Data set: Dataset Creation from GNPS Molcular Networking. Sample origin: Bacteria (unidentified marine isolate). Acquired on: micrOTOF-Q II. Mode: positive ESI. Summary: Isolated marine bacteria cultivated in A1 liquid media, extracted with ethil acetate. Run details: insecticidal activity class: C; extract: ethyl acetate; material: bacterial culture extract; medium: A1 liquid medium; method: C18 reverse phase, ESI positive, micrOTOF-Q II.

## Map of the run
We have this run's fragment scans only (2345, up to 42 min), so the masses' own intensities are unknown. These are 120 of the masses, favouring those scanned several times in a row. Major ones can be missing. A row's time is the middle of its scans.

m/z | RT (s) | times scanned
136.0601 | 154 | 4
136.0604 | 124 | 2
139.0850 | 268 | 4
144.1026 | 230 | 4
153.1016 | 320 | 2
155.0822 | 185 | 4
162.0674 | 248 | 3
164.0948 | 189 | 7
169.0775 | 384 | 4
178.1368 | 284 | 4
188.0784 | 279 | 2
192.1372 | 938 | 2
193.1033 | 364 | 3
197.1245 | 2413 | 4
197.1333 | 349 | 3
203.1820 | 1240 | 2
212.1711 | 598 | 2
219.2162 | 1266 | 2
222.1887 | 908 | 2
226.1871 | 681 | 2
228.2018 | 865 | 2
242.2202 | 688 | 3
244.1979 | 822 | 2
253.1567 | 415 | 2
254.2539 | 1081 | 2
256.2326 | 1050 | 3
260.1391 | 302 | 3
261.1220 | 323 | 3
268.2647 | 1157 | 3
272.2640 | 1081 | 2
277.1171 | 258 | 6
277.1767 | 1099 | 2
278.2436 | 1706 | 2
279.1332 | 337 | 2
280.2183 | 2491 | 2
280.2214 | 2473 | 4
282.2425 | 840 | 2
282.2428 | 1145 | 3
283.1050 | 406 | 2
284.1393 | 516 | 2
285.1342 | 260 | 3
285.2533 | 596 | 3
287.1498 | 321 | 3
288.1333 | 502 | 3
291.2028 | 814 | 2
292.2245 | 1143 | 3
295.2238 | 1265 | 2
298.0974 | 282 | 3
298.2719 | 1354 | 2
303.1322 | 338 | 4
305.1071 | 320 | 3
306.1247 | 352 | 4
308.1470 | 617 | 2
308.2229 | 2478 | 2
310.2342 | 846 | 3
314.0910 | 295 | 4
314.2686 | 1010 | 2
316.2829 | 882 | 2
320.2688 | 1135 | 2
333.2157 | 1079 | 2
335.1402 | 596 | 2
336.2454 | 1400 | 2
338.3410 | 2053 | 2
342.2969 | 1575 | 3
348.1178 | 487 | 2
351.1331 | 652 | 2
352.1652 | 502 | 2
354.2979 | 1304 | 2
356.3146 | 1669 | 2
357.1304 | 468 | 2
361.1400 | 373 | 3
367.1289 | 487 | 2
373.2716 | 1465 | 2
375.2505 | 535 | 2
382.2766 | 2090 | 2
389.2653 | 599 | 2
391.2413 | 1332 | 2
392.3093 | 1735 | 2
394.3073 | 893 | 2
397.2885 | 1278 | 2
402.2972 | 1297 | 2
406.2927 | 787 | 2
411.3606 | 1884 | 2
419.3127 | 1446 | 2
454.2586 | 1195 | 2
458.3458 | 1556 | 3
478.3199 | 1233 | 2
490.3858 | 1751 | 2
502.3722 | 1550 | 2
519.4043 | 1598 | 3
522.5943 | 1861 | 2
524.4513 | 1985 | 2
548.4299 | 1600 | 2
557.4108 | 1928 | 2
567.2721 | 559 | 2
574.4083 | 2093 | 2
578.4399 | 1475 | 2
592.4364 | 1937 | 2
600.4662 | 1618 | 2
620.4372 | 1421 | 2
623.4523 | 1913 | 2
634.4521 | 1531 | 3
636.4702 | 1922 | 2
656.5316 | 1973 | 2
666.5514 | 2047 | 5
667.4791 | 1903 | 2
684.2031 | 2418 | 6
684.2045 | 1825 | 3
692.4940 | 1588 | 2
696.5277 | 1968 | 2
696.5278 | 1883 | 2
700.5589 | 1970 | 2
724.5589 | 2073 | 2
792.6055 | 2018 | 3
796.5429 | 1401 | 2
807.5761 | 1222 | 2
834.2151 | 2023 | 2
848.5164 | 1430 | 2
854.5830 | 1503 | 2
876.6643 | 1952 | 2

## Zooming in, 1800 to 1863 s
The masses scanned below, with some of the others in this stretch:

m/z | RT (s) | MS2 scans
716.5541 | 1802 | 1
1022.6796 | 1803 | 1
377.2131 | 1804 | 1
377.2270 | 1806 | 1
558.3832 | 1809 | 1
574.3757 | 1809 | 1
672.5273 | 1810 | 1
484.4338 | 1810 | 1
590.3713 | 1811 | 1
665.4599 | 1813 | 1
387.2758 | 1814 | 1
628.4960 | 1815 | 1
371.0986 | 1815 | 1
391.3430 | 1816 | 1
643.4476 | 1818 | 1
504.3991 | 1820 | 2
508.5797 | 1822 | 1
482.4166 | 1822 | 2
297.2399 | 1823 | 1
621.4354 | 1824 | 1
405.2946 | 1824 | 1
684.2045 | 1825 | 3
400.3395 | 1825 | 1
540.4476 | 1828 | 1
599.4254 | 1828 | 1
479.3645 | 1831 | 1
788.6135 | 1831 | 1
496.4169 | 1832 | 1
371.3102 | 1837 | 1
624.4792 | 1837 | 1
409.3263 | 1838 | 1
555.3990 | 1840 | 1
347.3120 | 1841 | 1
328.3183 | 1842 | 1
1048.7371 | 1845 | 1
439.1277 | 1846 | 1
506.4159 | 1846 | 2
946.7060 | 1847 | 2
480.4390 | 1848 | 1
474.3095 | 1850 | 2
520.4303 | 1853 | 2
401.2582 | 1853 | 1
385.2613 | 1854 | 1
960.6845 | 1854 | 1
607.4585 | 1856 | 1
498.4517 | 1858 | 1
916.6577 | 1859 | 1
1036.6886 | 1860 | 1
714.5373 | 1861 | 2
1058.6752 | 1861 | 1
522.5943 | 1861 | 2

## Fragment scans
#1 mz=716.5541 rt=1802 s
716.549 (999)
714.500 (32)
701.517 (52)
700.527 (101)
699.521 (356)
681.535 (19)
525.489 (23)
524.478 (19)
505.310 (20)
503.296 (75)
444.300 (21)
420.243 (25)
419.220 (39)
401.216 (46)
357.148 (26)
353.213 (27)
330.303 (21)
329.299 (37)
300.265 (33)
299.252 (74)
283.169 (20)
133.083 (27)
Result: Best ion formula, uncertain: C36H78NO12+. The call may need more than this one scan.

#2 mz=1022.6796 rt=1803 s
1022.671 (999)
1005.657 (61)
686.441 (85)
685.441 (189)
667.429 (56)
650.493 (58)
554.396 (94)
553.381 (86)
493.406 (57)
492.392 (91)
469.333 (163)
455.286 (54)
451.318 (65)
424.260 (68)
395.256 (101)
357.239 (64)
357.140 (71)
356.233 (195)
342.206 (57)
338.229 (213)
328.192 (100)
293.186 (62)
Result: C52H92N7O13+; most likely C52H91N7O13 as [M+H]+. No structure assigned. Likely class: Peptidomimetics.
Candidates for C52H91N7O13 [M+H]+, with the chance of each: 14% Surfactin B, CC(C)CCCCCCCCC1CC(=O)NC(CCC(=O)O)C(=O)NC(CC(C)C)C(=O)NC(CC(C)C)C(=O)NC(C(C)C)C(=O)NC(CC(=O)O)C(=O)NC(CC(C)C)C(=O)NC(CC(C)C)C(=O)O1 | 6% Surfactin, CCCCCCCCCCCC1CC(=O)NC(CCC(=O)O)C(=O)NC(CC(C)C)C(=O)NC(CC(C)C)C(=O)NC(C(C)C)C(=O)NC(CC(=O)O)C(=O)NC(CC(C)C)C(=O)NC(CC(C)C)C(=O)O1 | 80% other

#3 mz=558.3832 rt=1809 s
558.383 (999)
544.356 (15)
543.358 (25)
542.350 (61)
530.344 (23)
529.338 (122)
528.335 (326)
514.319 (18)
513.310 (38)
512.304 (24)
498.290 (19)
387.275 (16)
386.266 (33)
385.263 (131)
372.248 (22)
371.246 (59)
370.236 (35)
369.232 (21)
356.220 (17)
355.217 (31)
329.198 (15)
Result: Best ion formula, uncertain: C39H48N3+.
Assigned peaks: 329.198 C23H25N2+ | 355.217 C25H27N2+ | 369.232 C26H29N2+ (C13H19N lost) | 371.246 C26H31N2+ (C13H17N lost) | 385.263 C27H33N2+ (C12H15N lost) | 387.275 C27H35N2+ (C12H13N lost) | 514.319 C36H40N3+ (C3H8 lost) | 528.335 C37H42N3+ (C2H6 lost) | 542.350 C38H44N3+ (CH4 lost) | 558.383 C39H48N3+ precursor

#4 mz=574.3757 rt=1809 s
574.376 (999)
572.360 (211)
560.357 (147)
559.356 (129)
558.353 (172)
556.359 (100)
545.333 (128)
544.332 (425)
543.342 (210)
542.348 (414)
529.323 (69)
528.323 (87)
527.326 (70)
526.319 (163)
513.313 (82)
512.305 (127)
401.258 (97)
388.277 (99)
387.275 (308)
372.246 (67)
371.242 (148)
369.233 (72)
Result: Losses from the precursor: H2O to 556.359, CH4O to 542.348.

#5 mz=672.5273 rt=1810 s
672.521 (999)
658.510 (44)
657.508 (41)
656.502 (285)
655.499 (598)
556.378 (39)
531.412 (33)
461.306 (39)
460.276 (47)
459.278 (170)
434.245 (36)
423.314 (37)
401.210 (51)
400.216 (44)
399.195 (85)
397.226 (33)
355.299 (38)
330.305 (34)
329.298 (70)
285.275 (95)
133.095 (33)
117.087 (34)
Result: Losses from the precursor: NH3 to 655.499. Low-mass fragments fit 133.095 C5H13N2O2+.

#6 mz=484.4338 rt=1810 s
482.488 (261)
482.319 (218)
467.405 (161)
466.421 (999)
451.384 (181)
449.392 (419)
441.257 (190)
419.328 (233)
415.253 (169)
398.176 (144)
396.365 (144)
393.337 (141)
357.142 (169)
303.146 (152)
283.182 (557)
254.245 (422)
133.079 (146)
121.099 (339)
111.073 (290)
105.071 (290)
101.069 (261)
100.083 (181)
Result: Losses from the precursor: NH3 to 467.405, H2O to 466.421, H2O + NH3 to 449.392. Low-mass fragments fit 101.069 C4H9N2O+.

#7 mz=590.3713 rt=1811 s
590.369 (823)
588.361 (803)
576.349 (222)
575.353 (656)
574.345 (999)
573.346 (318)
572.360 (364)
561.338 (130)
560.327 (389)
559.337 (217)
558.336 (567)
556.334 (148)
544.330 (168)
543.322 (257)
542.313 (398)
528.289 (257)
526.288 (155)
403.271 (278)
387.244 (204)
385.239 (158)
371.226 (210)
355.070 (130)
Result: Losses from the precursor: NH3 to 573.346, H2O to 572.360, C2H6O to 544.330. Formula candidates: C39H48N3O2+ 0.11.

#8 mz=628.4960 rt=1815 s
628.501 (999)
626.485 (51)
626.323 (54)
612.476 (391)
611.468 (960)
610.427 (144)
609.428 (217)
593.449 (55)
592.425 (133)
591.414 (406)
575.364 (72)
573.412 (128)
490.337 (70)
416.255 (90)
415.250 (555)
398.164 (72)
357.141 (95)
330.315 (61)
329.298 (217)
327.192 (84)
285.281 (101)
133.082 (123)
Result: Best ion formula, uncertain: C32H70NO10+. A better scan would help confirm this.

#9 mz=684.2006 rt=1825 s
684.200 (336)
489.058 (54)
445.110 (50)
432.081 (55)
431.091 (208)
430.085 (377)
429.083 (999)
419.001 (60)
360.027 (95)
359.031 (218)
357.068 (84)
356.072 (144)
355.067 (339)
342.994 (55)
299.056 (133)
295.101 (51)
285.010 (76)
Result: Reads as siloxane background ion.

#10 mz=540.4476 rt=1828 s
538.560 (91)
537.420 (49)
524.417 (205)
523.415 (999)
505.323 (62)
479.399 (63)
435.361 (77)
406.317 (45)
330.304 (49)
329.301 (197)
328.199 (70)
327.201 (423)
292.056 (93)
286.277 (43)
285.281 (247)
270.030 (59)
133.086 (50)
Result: [M+NH4]+ of C28H58O8; a weak lead is CCCCCCCCCCCCCCOCCOCCOCCOCCOCCOCCOCCO or something close to it.
Assigned peaks: 285.281 C18H37O2+ | 327.201 C14H31O8+ | 328.199 C13H30NO8+ | 435.361 C24H51O6+ (C4H11NO2 lost) | 523.415 C28H59O8+ (NH3 lost)

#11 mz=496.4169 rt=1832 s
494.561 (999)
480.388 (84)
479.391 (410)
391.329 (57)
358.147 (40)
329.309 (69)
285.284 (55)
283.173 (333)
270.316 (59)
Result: C26H58NO7+; most likely C26H54O7 as [M+NH4]+. No structure assigned.

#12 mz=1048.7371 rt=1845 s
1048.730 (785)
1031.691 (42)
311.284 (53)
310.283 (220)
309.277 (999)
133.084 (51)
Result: Best ion formula, uncertain: C52H106NO19+.
Assigned peaks: 133.084 C6H13O3+ | 309.277 C20H37O2+ | 1048.730 C52H106NO19+ precursor
Candidates for C52H102O19 [M+NH4]+, with the chance of each: 20% CCCCCCCCC=CCCCCCCCC(=O)OCCOCCOCCOCCOCCOCCOCCOCCOCCOCCOCCOCCOCCOCCOCCOCCOCCO (in silico) | 80% other

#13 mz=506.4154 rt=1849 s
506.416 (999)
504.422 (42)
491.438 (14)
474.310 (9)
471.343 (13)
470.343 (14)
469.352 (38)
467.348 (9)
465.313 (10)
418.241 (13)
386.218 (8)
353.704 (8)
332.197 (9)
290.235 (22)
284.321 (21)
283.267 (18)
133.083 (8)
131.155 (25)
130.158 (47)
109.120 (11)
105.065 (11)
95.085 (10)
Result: Low-mass fragments fit 131.155 C7H19N2+, 130.158 C8H20N+.

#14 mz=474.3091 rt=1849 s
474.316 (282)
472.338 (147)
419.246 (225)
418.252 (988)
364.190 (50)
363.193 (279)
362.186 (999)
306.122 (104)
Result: Best ion formula, uncertain: C28H45NO3P+.
Assigned peaks: 306.122 C16H21NO3P+ (C12H24 lost) | 362.186 C20H29NO3P+ (C8H16 lost) | 418.252 C24H37NO3P+ (C4H8 lost) | 474.316 C28H45NO3P+ precursor
Candidates for C28H44NO3P [M+H]+, with the chance of each: 13% CC(C)(C)c1ccc(OP(N)(=O)Oc2ccc(C(C)(C)C)cc2C(C)(C)C)c(C(C)(C)C)c1 (in silico) | 87% other

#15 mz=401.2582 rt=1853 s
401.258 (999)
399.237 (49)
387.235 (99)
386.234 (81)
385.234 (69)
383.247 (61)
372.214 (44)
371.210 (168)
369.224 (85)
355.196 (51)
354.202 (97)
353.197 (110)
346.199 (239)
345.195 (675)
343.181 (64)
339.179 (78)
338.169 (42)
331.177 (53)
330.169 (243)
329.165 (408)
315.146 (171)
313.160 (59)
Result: Best ion formula, uncertain: C27H33N2O+.
Assigned peaks: 313.160 C23H21O+ (C4H12N2 lost) | 315.146 C21H19N2O+ (C6H14 lost) | 329.165 C22H21N2O+ (C5H12 lost) | 331.177 C22H23N2O+ (C5H10 lost) | 343.181 C23H23N2O+ (C4H10 lost) | 345.195 C23H25N2O+ (C4H8 lost) | 353.197 C25H25N2+ | 371.210 C25H27N2O+ (C2H6 lost) | 383.247 C27H31N2+ (H2O lost) | 401.258 C27H33N2O+ precursor

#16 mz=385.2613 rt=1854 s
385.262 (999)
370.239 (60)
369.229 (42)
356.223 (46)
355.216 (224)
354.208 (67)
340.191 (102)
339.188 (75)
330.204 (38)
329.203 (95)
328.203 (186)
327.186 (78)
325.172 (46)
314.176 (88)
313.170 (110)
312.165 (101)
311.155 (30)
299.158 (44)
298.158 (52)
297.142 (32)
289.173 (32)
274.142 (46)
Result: Tentatively Brilliant Green Cation, CCN(CC)c1ccc(C(=C2C=CC(=[N+](CC)CC)C=C2)c2ccccc2)cc1 (C27H33N2, [M]+).
Assigned peaks: 298.158 C22H20N+ (C5H13N lost) | 313.170 C22H21N2+ (C5H12 lost) | 327.186 C23H23N2+ (C4H10 lost) | 328.203 C24H26N+ (C3H7N lost) | 329.203 C23H25N2+ (C4H8 lost) | 355.216 C25H27N2+ (C2H6 lost) | 369.229 C26H29N2+ (CH4 lost) | 385.262 C27H33N2+ precursor

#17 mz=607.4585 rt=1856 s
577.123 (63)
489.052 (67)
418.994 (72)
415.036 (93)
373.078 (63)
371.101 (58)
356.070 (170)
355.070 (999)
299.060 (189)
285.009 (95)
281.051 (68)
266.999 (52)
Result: Reads as siloxane background ion.

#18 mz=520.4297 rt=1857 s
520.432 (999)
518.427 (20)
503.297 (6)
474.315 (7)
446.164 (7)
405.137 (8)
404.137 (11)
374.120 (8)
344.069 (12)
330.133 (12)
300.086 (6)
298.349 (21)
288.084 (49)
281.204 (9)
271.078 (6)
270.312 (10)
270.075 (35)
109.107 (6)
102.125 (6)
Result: Best ion formula, uncertain: C30H59NNaO4+. Another ion of the same compound would help confirm this.

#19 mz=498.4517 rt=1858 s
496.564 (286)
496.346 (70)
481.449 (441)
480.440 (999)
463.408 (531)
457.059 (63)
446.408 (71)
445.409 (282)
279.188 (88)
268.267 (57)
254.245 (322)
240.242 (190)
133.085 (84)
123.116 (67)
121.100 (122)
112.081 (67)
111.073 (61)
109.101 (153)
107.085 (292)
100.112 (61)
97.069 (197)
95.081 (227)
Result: Best ion formula, uncertain: C30H60NO4+.
Assigned peaks: 100.112 C6H14N+ | 107.085 C8H11+ | 109.101 C8H13+ | 121.100 C9H13+ | 123.116 C9H15+ | 254.245 C16H32NO+ | 463.408 C30H55O3+ (H2O + NH3 lost) | 480.440 C30H58NO3+ (H2O lost)

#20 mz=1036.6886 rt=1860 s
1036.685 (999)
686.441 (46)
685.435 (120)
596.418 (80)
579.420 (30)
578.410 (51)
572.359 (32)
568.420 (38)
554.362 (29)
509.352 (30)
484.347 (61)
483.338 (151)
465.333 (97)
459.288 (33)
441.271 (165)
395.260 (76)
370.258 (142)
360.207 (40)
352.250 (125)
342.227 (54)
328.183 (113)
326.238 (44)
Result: [M+H]+ of C53H93N7O13; a weak lead is Pumilacidin B, CC(C)CCCCCCCCCC1CC(=O)NC(CCC(=O)O)C(=O)NC(CC(C)C)C(=O)NC(CC(C)C)C(=O)NC(CC(C)C)C(=O)NC(CC(=O)O)C(=O)NC(CC(C)C)C(=O)NC(C(C)C)C(=O)O1 or something close to it.

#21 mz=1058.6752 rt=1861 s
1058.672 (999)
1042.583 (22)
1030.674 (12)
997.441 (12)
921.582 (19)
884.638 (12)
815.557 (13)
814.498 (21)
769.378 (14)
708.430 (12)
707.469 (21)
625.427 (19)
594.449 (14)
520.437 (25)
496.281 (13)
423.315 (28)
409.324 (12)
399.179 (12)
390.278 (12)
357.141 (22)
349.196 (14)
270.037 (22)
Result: Comes out with scan 20, and the two masses fit one molecule, C53H93N7O13, as [M+H]+ there and [M+Na]+ here. Going by this scan only: Likely Surfactin C, CC(C)CCCCCCCCCC1CC(O)=NC(CCC(=O)O)C(O)=NC(CC(C)C)C(O)=NC(CC(C)C)C(O)=NC(C(C)C)C(O)=NC(CC(=O)O)C(O)=NC(CC(C)C)C(O)=NC(CC(C)C)C(=O)O1 or a close isomer (C53H93N7O13, [M+Na]+).
Assigned peaks: 1030.674 C52H93N7NaO12+ (CO lost) | 1058.672 C53H93N7NaO13+ precursor
Candidates for C53H93N7O13 [M+Na]+, with the chance of each: 34% Surfactin C, CC(C)CCCCCCCCCC1CC(O)=NC(CCC(=O)O)C(O)=NC(CC(C)C)C(O)=NC(CC(C)C)C(O)=NC(C(C)C)C(O)=NC(CC(=O)O)C(O)=NC(CC(C)C)C(O)=NC(CC(C)C)C(=O)O1 | 66% other

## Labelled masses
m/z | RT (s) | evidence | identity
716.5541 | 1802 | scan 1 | tentatively C36H78NO12+
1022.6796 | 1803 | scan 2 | probably C52H91N7O13 [M+H]+
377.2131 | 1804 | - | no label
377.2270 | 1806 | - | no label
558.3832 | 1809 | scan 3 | tentatively C39H48N3+
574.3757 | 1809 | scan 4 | no label
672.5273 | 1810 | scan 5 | no label
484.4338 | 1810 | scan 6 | no label
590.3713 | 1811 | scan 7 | no label
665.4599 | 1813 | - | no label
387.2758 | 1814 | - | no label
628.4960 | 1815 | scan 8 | tentatively C32H70NO10+
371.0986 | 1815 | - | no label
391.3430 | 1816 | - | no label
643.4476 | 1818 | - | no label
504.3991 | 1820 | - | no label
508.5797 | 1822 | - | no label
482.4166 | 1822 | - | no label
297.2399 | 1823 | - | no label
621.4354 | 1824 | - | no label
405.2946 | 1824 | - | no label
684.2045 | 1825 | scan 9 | probably a siloxane background ion
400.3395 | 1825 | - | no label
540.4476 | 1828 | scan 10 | tentatively CCCCCCCCCCCCCCOCCOCCOCCOCCOCCOCCOCCO or an isomer, C28H58O8 [M+NH4]+, usually a lab contaminant
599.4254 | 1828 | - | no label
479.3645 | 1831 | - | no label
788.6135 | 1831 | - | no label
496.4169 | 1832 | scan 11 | probably C26H54O7 [M+NH4]+
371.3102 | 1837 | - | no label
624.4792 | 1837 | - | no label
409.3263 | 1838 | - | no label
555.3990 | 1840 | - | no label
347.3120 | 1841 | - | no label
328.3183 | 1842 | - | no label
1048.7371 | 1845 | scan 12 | tentatively C52H106NO19+, in a PEG-type series, so probably a contaminant
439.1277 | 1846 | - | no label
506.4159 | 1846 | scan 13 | no label
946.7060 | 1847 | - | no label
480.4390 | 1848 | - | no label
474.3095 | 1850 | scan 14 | tentatively C28H45NO3P+
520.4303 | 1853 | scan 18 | tentatively C30H59NNaO4+
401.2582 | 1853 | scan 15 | tentatively C27H33N2O+
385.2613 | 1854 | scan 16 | tentatively Brilliant Green Cation, C27H33N2 [M]+, usually a lab contaminant
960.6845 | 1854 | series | probably a PEG-type polymer or detergent, one of a series 44.026 Da apart in neutral mass
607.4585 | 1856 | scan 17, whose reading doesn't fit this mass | no label
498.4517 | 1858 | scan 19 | tentatively C30H60NO4+
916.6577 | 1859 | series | probably a PEG-type polymer or detergent, one of a series 44.026 Da apart in neutral mass
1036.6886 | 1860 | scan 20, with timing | tentatively Pumilacidin B or an isomer, C53H93N7O13 [M+H]+, though it may just be [M+H]+ of the molecule that gives 1058.6752 (likely Surfactin C or an isomer)
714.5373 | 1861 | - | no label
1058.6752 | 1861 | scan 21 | likely Surfactin C or an isomer, C53H93N7O13 [M+Na]+
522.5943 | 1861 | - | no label